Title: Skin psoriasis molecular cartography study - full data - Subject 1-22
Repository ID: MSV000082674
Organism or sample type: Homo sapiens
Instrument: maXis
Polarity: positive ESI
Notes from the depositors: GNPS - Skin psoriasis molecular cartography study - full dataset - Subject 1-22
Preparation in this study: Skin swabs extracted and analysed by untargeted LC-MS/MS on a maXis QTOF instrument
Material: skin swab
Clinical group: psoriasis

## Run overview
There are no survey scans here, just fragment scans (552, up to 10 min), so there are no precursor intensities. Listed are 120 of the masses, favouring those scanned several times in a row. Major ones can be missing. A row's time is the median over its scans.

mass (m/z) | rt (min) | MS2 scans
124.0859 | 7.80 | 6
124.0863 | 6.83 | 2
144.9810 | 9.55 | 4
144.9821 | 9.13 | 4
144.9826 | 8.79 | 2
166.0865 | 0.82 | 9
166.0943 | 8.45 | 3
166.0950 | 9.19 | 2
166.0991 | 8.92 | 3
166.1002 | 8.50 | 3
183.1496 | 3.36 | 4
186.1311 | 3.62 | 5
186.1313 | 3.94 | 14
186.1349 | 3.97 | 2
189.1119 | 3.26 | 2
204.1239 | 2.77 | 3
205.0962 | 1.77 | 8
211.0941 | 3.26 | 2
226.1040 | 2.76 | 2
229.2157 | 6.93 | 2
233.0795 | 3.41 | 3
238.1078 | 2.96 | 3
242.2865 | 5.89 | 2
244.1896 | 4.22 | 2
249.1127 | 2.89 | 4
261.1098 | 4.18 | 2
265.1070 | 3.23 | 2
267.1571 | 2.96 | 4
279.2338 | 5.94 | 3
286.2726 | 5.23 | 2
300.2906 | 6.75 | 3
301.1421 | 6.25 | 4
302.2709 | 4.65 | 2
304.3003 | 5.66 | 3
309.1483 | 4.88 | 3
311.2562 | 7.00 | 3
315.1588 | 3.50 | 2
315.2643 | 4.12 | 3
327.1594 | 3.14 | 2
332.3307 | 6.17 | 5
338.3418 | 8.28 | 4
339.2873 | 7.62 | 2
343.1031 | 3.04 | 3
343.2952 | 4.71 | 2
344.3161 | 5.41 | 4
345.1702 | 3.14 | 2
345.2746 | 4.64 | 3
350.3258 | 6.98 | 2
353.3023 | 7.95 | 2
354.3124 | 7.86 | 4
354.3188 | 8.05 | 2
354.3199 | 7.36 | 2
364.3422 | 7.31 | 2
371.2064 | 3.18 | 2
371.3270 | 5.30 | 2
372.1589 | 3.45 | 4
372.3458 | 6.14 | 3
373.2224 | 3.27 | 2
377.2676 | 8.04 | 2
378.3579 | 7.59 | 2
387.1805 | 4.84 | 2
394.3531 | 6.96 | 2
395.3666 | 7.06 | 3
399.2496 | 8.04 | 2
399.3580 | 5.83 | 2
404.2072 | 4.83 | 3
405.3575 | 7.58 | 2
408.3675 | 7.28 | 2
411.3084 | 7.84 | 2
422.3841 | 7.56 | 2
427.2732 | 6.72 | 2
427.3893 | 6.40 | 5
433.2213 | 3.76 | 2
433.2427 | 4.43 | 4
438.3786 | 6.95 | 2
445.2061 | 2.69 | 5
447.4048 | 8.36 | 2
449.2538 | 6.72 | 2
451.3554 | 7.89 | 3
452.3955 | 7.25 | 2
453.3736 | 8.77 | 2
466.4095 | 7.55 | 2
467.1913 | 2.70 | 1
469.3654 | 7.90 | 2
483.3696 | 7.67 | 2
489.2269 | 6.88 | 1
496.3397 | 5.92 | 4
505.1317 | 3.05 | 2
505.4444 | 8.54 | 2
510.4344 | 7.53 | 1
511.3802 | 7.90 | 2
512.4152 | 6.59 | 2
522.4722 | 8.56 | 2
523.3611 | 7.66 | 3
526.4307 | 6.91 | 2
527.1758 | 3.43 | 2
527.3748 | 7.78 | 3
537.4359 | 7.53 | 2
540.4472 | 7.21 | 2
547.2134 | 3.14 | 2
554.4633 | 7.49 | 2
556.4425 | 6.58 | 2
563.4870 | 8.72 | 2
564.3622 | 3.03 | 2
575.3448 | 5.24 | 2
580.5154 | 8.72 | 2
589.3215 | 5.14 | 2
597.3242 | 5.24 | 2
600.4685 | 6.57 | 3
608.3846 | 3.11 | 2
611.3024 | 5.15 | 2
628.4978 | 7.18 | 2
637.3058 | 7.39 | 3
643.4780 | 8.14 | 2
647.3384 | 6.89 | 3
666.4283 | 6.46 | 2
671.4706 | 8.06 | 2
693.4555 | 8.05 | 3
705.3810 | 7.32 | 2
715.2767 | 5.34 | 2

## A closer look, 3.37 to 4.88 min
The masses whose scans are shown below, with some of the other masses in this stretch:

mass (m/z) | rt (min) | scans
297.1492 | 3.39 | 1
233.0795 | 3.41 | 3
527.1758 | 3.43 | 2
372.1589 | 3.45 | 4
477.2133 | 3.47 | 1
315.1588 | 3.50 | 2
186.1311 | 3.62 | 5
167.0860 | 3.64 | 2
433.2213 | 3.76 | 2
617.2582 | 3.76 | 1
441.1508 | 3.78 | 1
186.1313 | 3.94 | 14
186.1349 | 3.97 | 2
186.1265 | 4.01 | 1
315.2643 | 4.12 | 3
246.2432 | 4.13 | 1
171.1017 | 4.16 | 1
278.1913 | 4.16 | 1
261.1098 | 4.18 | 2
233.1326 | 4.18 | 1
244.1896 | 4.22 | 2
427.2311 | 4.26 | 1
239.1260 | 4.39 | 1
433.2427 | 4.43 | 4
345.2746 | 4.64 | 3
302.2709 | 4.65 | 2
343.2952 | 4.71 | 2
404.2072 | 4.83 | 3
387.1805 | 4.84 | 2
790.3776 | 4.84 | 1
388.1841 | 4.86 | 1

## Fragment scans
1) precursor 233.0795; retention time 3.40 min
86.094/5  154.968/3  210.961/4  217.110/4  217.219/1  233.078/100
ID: Ion formula probably C11H14NaO4+. A better scan would help confirm this.

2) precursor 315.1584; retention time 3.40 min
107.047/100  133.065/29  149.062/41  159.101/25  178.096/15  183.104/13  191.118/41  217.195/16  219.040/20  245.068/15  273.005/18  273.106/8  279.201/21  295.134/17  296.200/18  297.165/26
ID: Ion formula probably C19H23O4+. Much of the strong signal is not assigned to this ion.

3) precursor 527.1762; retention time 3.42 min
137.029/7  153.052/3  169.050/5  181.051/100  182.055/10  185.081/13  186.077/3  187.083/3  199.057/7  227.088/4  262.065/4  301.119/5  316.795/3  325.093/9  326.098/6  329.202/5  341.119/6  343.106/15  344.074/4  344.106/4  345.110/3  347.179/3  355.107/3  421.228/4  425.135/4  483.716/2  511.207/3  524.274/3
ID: The ion is C24H31O13+. A better scan would help confirm this.

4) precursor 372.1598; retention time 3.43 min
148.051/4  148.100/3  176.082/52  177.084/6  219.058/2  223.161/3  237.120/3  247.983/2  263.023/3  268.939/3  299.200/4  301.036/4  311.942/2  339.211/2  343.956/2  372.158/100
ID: [M+H]+ of C19H22ClN5O; best candidate, uncertain: Trazodone, O=c1n(CCCN2CCN(c3cccc(Cl)c3)CC2)nc2ccccn12. Class: Diazinanes. A better scan would help confirm this.
Possible structures for C19H22ClN5O [M+H]+ (probability): Trazodone, O=c1n(CCCN2CCN(c3cccc(Cl)c3)CC2)nc2ccccn12: 65% | O=c1n(CCCN2CCN(c3ccc(Cl)cc3)CC2)nc2ccccn12: 8% | none of these: 27%
Annotated peaks: 372.158 C19H23ClN5O+ precursor | 148.051 C7H6N3O+

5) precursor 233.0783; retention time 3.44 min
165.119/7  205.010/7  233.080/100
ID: The ion is C11H14NaO4+. A better scan would help confirm this.

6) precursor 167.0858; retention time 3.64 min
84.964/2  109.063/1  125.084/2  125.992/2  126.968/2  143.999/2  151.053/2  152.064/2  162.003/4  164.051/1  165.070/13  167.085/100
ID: The ion is C13H11+.

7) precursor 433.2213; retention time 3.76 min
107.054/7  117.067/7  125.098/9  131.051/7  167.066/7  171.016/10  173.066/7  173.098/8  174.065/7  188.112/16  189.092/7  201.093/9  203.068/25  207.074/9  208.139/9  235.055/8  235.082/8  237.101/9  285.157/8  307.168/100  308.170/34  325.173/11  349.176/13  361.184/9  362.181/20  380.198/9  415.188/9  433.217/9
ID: The ion is C24H33O7+. A better scan would help confirm this.

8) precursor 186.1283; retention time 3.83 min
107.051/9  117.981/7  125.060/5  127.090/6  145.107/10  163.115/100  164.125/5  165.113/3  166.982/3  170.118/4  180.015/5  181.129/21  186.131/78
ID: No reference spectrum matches. Formula: undetermined.

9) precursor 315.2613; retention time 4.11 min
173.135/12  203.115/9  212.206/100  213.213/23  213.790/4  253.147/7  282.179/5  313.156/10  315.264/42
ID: Ion formula probably C17H35N2O3+. A better scan would help confirm this. Much of the strong signal is not assigned to this ion.

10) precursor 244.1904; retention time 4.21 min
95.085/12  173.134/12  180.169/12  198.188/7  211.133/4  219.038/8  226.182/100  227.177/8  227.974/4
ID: The ion is C13H26NO3+. A better scan would help confirm this.

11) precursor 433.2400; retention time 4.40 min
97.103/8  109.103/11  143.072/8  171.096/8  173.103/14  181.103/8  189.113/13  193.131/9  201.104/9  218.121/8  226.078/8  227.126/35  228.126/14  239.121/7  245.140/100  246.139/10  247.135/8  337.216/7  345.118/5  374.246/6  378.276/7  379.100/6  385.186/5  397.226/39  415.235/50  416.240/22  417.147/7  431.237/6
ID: Ion formula probably C21H37O9+.
Annotated peaks: 415.235 C21H35O8+ (H2O lost) | 385.186 C19H29O8+ | 245.140 C12H21O5+ | 227.126 C12H19O4+ | 189.113 C9H17O4+

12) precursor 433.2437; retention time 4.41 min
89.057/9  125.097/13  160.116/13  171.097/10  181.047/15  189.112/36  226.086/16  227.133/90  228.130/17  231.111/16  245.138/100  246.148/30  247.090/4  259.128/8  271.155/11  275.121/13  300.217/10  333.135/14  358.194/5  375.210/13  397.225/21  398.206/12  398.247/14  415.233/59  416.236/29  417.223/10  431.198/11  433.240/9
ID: Ion formula probably C21H37O9+. A better scan would help confirm this.

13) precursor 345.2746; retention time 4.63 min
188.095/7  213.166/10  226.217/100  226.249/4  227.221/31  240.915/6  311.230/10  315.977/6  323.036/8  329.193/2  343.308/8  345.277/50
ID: Ion formula probably C18H37N2O4+.
Possible structures for C18H36N2O4 [M+H]+ (probability): CCCCCCCCCCCC(=O)NCCN(CCO)CC(=O)O: 36% | none of these: 64%
Annotated peaks: 345.277 C18H37N2O4+ precursor | 311.230 C17H31N2O3+ | 226.217 C14H28NO+

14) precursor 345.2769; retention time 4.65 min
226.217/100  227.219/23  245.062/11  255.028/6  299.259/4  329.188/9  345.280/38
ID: Tentatively CCCCCCCCCCCC(=O)NCCN(CCO)CC(=O)O or a related isomer (C18H36N2O4, [M+H]+). A better scan would help confirm this.
Annotated peaks: 226.217 C14H28NO+

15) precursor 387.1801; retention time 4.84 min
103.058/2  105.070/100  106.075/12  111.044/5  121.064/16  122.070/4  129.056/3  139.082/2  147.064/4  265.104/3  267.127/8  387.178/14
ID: Ion C22H27O6+, likely [M+H]+ of C22H26O6; structure open.
Possible structures for C22H26O6 [M+H]+ (probability): Cc1ccc(C2OC3COC(c4ccc(C)cc4)OC3C(C(O)CO)O2)cc1: 51% | Cc1ccc(C2OCC(C3OC(c4ccc(C)cc4)OC3C(O)CO)O2)cc1: 5% | Cc1ccc(C2OCC(C(O)C(O)C3COC(c4ccc(C)cc4)O3)O2)cc1: 4% | none of these: 40%
Annotated peaks: 387.178 C22H27O6+ precursor | 147.064 C6H11O4+ | 121.064 C8H9O+ | 111.044 C6H7O2+ | 105.070 C8H9+

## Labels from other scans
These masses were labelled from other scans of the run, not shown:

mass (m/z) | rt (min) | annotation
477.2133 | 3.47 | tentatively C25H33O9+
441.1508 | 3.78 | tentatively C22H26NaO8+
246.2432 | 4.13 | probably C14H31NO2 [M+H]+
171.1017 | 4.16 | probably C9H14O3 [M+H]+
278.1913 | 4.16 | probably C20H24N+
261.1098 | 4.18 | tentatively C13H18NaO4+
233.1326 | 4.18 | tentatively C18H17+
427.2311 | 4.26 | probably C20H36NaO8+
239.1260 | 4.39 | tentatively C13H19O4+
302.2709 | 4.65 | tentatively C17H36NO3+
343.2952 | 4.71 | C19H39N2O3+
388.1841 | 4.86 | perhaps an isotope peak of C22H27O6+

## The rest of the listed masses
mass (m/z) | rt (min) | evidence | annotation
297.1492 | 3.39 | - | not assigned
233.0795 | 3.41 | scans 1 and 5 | tentatively C11H14NaO4+
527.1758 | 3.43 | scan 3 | probably C24H31O13+
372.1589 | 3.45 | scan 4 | tentatively Trazodone, C19H22ClN5O [M+H]+
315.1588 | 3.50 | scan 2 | tentatively C19H23O4+ (the spectrum may be mixed)
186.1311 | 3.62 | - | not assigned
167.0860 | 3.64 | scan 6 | probably C13H11+
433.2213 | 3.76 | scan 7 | probably C24H33O7+
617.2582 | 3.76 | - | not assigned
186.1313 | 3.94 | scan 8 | not assigned
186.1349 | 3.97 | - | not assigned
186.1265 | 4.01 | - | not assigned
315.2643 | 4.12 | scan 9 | tentatively C17H35N2O3+ (the spectrum may be mixed)
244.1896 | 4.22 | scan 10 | probably C13H26NO3+
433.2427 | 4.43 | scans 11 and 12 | tentatively C21H37O9+
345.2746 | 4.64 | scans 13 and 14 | tentatively CCCCCCCCCCCC(=O)NCCN(CCO)CC(=O)O or an isomer, C18H36N2O4 [M+H]+, usually a lab contaminant
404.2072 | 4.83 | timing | probably [M+NH4]+ of the molecule that gives 387.1805 (C22H26O6)
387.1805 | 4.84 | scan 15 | probably C22H26O6 [M+H]+
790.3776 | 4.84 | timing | probably [2M+NH4]+ of the molecule that gives 387.1805 (C22H26O6)

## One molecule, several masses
- At 4.84 min, 3 masses probably come from one molecule, C22H26O6: 387.1805 [M+H]+, 404.2072 [M+NH4]+ and 790.3776 [2M+NH4]+.